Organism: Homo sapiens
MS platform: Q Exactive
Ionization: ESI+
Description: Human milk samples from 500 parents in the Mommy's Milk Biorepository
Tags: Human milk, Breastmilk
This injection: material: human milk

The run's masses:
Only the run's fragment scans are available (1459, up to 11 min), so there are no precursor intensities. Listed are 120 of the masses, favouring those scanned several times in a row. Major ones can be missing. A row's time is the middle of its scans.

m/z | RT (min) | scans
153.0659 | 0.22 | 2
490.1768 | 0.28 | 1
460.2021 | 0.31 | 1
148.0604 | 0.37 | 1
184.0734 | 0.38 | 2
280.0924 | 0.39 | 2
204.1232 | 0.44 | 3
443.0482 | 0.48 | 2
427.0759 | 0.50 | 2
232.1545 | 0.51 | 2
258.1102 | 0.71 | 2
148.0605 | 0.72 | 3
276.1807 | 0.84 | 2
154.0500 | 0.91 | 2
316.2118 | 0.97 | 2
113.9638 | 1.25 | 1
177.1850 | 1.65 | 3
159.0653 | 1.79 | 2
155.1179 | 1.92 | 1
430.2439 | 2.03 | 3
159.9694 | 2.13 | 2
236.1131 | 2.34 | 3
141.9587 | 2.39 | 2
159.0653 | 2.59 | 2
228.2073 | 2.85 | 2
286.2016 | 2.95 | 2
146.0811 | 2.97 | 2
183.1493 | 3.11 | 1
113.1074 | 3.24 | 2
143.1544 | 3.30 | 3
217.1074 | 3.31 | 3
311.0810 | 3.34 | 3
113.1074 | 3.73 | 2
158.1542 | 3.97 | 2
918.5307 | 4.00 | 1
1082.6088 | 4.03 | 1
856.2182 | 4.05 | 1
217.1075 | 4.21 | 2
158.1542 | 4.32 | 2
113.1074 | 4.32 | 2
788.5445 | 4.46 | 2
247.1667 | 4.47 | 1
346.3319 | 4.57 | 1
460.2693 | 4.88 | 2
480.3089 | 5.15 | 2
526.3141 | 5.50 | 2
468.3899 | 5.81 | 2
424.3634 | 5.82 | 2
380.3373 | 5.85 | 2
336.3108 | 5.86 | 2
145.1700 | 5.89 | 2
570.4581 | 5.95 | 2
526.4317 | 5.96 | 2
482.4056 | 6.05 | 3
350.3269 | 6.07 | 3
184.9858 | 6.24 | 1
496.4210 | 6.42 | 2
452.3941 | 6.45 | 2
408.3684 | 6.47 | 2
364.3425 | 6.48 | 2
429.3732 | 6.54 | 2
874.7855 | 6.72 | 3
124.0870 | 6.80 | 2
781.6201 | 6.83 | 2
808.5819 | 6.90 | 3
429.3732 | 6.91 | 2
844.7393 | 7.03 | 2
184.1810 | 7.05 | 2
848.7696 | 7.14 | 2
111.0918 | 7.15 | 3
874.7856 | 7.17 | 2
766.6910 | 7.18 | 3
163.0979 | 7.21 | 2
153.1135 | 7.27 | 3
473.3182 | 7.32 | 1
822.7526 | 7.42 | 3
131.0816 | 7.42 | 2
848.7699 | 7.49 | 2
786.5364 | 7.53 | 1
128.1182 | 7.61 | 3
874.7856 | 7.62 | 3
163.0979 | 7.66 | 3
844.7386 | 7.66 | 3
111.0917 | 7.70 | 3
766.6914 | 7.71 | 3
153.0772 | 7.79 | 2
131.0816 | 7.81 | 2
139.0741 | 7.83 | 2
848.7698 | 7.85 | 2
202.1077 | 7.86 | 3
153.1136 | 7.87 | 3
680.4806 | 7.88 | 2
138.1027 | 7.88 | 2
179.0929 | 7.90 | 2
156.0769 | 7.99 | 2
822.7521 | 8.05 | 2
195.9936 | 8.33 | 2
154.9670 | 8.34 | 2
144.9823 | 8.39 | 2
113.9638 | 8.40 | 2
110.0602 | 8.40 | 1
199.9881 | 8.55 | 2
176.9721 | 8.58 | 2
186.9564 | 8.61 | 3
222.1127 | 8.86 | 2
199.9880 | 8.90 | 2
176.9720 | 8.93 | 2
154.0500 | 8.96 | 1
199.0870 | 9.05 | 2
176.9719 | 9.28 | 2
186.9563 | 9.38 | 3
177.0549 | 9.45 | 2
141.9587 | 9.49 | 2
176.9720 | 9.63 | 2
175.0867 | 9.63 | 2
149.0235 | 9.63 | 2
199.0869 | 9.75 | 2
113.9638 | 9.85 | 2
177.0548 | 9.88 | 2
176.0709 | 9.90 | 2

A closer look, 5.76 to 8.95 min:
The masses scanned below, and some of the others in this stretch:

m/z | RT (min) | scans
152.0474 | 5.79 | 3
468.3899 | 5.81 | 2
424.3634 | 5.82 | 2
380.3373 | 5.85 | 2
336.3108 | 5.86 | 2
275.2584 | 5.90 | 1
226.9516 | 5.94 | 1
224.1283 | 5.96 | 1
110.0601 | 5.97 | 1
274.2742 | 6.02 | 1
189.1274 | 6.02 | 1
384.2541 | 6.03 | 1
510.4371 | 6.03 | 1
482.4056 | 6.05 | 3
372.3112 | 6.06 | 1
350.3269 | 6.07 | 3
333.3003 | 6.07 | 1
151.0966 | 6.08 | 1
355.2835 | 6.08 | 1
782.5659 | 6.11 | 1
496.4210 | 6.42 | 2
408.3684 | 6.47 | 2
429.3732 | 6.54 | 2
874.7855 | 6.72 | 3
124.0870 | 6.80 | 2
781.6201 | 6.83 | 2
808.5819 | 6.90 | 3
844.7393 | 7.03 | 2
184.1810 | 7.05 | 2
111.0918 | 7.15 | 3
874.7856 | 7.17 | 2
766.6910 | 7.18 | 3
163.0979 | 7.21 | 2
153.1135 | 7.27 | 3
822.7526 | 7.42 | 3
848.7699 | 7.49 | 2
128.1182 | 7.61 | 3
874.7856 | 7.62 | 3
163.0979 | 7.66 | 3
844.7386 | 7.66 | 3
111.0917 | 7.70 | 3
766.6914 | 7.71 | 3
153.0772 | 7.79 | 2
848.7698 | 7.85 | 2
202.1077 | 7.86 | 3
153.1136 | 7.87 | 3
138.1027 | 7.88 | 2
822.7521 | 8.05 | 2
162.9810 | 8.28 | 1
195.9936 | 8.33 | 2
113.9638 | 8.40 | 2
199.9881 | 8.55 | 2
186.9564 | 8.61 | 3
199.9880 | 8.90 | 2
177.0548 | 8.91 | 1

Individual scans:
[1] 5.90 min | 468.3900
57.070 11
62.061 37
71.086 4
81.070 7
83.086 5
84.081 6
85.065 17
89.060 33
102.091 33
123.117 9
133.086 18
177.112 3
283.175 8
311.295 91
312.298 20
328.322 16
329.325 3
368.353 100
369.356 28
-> Ion formula probably C24H54NO7+.
Peak formulas, by exact mass: 368.353 C23H46NO2+ | 283.175 C12H27O7+ | 123.117 C9H15+ | 85.065 C5H9O+ | 83.086 C6H11+ | 81.070 C6H9+ | 57.070 C4H9+

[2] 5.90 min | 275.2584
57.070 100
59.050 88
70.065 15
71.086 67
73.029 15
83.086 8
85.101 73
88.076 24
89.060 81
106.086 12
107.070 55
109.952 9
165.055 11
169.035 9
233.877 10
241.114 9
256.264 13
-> Low-mass fragments fit 107.070 C4H11O3+, 89.060 C4H9O2+, 85.101 C6H13+, 73.029 C3H5O2+, 71.086 C5H11+, 70.065 C4H8N+, 59.050 C3H7O+, 57.070 C4H9+. Possible markers: 89.060 (polyethylene glycol unit). Formula: undetermined. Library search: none.

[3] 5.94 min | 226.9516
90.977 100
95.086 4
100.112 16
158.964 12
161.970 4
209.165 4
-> Reads as salt cluster ion.

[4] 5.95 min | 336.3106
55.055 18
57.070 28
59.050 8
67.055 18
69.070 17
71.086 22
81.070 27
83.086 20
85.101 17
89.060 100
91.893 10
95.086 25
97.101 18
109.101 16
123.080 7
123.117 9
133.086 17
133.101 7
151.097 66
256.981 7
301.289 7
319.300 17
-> Likely Triethylene Glycol Monododecyl Ether, CCCCCCCCCCCCOCCOCCOCCO or a close isomer (C18H38O4, [M+NH4]+). Likely class: Organooxygen compounds.
Peak formulas, by exact mass: 151.097 C6H15O4+ | 133.101 C10H13+ | 123.117 C9H15+ | 123.080 C8H11O+ | 109.101 C8H13+ | 97.101 C7H13+ | 95.086 C7H11+ | 85.101 C6H13+ | 83.086 C6H11+ | 81.070 C6H9+ | 71.086 C5H11+ | 69.070 C5H9+ | 67.055 C5H7+ | 59.050 C3H7O+ | 57.070 C4H9+ | 55.055 C4H7+

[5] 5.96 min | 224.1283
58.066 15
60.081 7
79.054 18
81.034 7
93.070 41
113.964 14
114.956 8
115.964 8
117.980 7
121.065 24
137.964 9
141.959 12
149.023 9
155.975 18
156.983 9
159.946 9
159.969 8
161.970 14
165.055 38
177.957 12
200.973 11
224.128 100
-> Ion formula C12H18NO3+; adduct and structure open. This scan alone may not settle the call.
Peak formulas, by exact mass: 224.128 C12H18NO3+ precursor | 165.055 C9H9O3+ | 121.065 C8H9O+ | 93.070 C7H9+ | 81.034 C5H5O+ | 79.054 C6H7+ | 60.081 C3H10N+ | 58.066 C3H8N+

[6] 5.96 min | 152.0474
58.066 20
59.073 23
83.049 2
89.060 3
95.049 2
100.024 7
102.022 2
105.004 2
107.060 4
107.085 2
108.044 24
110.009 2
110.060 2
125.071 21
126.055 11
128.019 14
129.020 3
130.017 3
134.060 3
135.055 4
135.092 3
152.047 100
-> Ion formula C6H11KNO+; adduct and structure open. Another ion of the same compound would help confirm this.

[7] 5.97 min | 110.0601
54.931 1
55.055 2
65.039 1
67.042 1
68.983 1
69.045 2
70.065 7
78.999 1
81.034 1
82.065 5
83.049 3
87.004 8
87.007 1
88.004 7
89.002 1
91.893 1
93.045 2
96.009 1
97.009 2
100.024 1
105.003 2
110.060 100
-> Ion formula probably C6H8NO+.

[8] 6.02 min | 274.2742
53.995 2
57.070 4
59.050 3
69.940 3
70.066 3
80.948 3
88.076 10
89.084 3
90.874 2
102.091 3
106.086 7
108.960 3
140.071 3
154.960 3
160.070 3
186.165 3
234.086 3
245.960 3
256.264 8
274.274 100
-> [M+H]+ of C16H35NO2; a weak lead is Lauryldiethanolamine, CCCCCCCCCCCCN(CCO)CCO or something close to it.
Possible structures (probability): 0.39 Lauryldiethanolamine, CCCCCCCCCCCCN(CCO)CCO as [M+H]+ | 0.29 Palmitic acid, CCCCCCCCCCCCCCCC(=O)O as [M+NH4]+ | 0.32 not listed
Peak formulas, by exact mass: 274.274 C16H36NO2+ precursor | 256.264 C16H34NO+ | 106.086 C4H12NO2+ | 102.091 C5H12NO+ | 88.076 C4H10NO+ | 70.066 C4H8N+ | 59.050 C3H7O+ | 57.070 C4H9+

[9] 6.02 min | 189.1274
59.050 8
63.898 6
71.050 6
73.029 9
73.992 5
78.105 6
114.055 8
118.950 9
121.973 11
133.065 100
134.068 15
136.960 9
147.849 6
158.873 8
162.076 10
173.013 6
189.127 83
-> Ion formula probably C13H17O+.
Peak formulas, by exact mass: 189.127 C13H17O+ precursor | 133.065 C9H9O+ | 71.050 C4H7O+ | 59.050 C3H7O+

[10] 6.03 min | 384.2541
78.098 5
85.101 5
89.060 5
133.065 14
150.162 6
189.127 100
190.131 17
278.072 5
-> Ion C24H34NO3+, likely [M+NH4]+ of C24H30O3; structure open.
Peak formulas, by exact mass: 189.127 C13H17O+ | 133.065 C9H9O+ | 85.101 C6H13+

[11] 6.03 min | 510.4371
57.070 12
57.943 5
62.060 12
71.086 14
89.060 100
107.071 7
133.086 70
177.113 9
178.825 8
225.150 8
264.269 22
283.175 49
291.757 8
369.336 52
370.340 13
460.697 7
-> Ion formula C27H60NO7+; adduct and structure open. This scan alone may not settle the call.
Peak formulas, by exact mass: 283.175 C12H27O7+ | 264.269 C18H34N+ | 225.150 C13H21O3+ | 107.071 C4H11O3+ | 71.086 C5H11+ | 57.070 C4H9+

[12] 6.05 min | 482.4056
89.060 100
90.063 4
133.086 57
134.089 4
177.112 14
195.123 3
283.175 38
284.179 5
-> Ion C25H56NO7+, likely [M+NH4]+ of C25H52O7; structure open. Likely class: Organooxygen compounds.
Possible structures for C25H52O7 [M+NH4]+ (probability): 0.27 CCCCCCCCCCCCCOCCOCCOCCOCCOCCOCCO | 0.08 CCCCCCCCCCCC(C)OCCOCCOCCOCCOCCOCCO (in silico) | 0.65 not listed
Peak formulas, by exact mass: 283.175 C12H27O7+

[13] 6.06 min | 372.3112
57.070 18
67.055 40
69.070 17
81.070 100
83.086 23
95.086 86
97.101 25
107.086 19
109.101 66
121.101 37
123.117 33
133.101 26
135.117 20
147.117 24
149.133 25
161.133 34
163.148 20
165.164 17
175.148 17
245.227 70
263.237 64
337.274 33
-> [M+NH4]+ of C21H38O4. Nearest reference: MG 18:2; the fit is partial. The chain is known only by its carbons and double bonds. Class: monoacylglycerol.
Peak formulas, by exact mass: 337.274 C21H37O3+ | 263.237 C18H31O+ | 245.227 C18H29+ | 175.148 C13H19+ | 165.164 C12H21+ | 163.148 C12H19+ | 161.133 C12H17+ | 149.133 C11H17+ | 147.117 C11H15+ | 135.117 C10H15+ | 133.101 C10H13+ | 123.117 C9H15+ | 121.101 C9H13+ | 109.101 C8H13+ | 107.086 C8H11+ | 97.101 C7H13+ | 95.086 C7H11+ | 83.086 C6H11+ | 81.070 C6H9+

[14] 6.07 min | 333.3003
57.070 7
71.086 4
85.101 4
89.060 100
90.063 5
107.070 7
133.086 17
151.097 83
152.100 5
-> [M+H]+ of C19H40O4; a weak lead is 2-[2-(2-tridecoxyethoxy)ethoxy]ethanol, CCCCCCCCCCCCCOCCOCCOCCO or something close to it. Likely class: Organooxygen compounds.
Peak formulas, by exact mass: 151.097 C6H15O4+ | 107.070 C4H11O3+ | 71.086 C5H11+ | 57.070 C4H9+

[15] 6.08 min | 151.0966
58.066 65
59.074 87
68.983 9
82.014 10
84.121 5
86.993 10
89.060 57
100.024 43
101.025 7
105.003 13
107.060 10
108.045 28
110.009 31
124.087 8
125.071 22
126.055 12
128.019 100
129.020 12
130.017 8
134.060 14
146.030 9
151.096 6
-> Ion formula probably C6H15O4+. Much of the strong signal is not assigned to this ion.

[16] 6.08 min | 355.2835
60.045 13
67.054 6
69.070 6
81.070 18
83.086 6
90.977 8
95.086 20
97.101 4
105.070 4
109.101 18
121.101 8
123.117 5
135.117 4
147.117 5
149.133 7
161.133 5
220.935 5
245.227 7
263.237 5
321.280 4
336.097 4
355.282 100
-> Elutes with scan 13, and together they fit one molecule, C21H38O4, as [M+NH4]+ there and [M+H]+ here. From this scan alone: Low-mass fragments fit 149.133 C11H17+, 147.117 C11H15+, 135.117 C10H15+, 123.117 C9H15+, 121.101 C9H13+, 109.101 C8H13+, 105.070 C8H9+, 97.101 C7H13+, 95.086 C7H11+, 83.086 C6H11+, 81.070 C6H9+, 69.070 C5H9+, 67.054 C5H7+, 60.045 C2H6NO+. Formula: undetermined. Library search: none.

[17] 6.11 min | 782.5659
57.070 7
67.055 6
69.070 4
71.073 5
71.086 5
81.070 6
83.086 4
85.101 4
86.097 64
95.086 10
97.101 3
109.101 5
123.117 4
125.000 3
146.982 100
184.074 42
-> Ion C42H82NNaO8P+, likely [M+Na]+ of C42H82NO8P; structure open. Likely class: Glycerophospholipids.
Peak formulas, by exact mass: 146.982 C2H5NaO4P+ | 109.101 C8H13+ | 95.086 C7H11+ | 86.097 C5H12N+ | 85.101 C6H13+ | 83.086 C6H11+ | 81.070 C6H9+ | 71.086 C5H11+ | 69.070 C5H9+ | 67.055 C5H7+ | 57.070 C4H9+

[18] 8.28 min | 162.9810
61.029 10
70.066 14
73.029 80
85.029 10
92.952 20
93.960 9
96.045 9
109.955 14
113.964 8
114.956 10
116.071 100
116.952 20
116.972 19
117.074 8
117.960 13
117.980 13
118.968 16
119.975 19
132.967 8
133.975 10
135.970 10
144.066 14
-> Neutral losses: HNCO to 119.975, CH3NO to 117.960. Formula: undetermined. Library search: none.

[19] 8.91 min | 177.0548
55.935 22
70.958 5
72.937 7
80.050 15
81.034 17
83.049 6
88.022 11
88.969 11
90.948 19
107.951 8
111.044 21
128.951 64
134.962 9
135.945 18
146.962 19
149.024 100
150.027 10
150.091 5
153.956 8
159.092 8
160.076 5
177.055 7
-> Ion formula C10H9O3+; adduct and structure open. May be an in-source fragment.

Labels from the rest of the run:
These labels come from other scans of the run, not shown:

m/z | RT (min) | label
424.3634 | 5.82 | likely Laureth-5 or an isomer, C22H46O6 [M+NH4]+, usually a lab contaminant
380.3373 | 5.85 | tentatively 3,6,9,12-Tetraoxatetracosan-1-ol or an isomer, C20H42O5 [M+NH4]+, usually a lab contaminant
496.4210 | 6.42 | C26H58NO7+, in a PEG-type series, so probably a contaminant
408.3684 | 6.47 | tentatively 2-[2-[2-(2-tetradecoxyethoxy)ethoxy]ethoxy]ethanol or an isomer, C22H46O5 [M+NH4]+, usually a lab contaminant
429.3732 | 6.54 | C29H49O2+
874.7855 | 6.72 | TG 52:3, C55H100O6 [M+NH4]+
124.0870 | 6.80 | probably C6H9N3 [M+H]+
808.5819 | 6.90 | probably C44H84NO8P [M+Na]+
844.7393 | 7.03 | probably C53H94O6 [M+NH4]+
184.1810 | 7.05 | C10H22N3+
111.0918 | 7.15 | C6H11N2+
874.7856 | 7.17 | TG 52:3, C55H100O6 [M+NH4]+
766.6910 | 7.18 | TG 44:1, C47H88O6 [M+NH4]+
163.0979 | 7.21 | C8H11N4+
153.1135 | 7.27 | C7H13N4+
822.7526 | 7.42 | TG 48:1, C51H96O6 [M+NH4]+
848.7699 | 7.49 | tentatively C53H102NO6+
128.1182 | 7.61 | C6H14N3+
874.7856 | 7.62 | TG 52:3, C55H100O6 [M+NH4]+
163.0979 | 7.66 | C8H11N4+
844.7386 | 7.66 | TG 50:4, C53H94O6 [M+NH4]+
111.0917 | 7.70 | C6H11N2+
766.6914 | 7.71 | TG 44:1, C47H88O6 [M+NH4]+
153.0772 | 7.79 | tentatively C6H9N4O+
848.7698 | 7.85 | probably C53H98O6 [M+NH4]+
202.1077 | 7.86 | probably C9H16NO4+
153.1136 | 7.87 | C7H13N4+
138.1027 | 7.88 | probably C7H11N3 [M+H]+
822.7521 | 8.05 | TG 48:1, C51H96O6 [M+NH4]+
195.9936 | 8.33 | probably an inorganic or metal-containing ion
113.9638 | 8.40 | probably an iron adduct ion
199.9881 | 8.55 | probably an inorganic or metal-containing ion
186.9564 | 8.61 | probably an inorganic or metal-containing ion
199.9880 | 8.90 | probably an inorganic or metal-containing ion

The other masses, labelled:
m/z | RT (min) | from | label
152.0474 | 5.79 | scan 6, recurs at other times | probably C6H11KNO+ (perhaps background, or a peak's tail)
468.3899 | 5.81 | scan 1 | tentatively C24H54NO7+, in a PEG-type series, so probably a contaminant
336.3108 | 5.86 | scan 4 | likely Triethylene Glycol Monododecyl Ether or an isomer, C18H38O4 [M+NH4]+, usually a lab contaminant
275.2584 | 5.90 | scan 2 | unknown
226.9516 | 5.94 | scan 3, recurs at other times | probably a salt cluster ion (perhaps background, or a peak's tail)
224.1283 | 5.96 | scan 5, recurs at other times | probably C12H18NO3+ (perhaps background, or a peak's tail)
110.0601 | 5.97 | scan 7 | tentatively C6H8NO+
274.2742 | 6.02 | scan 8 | tentatively Lauryldiethanolamine or an isomer, C16H35NO2 [M+H]+, usually a lab contaminant
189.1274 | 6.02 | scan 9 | tentatively C13H17O+
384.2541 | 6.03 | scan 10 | probably C24H30O3 [M+NH4]+
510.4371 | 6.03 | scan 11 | probably C27H60NO7+
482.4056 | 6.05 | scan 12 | probably C25H52O7 [M+NH4]+
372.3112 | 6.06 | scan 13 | tentatively MG 18:2 or an isomer, C21H38O4 [M+NH4]+
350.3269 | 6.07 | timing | probably [M+NH4]+ of the molecule that gives 333.3003 (tentatively 2-[2-(2-tridecoxyethoxy)ethoxy]ethanol or an isomer), usually a lab contaminant
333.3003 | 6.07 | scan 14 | tentatively 2-[2-(2-tridecoxyethoxy)ethoxy]ethanol or an isomer, C19H40O4 [M+H]+, usually a lab contaminant
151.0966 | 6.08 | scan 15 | tentatively C6H15O4+ (the spectrum may be mixed)
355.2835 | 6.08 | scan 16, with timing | probably [M+Na]+ of the molecule that gives 333.3003 (tentatively 2-[2-(2-tridecoxyethoxy)ethoxy]ethanol or an isomer), usually a lab contaminant
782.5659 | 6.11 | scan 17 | probably C42H82NO8P [M+Na]+
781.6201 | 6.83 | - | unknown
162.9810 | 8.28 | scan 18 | unknown
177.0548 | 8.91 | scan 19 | probably C10H9O3+

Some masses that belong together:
- At 6.07 min, 3 masses probably come from one molecule, tentatively 2-[2-(2-tridecoxyethoxy)ethoxy]ethanol or an isomer (C19H40O4), usually a lab contaminant: 333.3003 [M+H]+, 355.2835 [M+Na]+ and 350.3269 [M+NH4]+.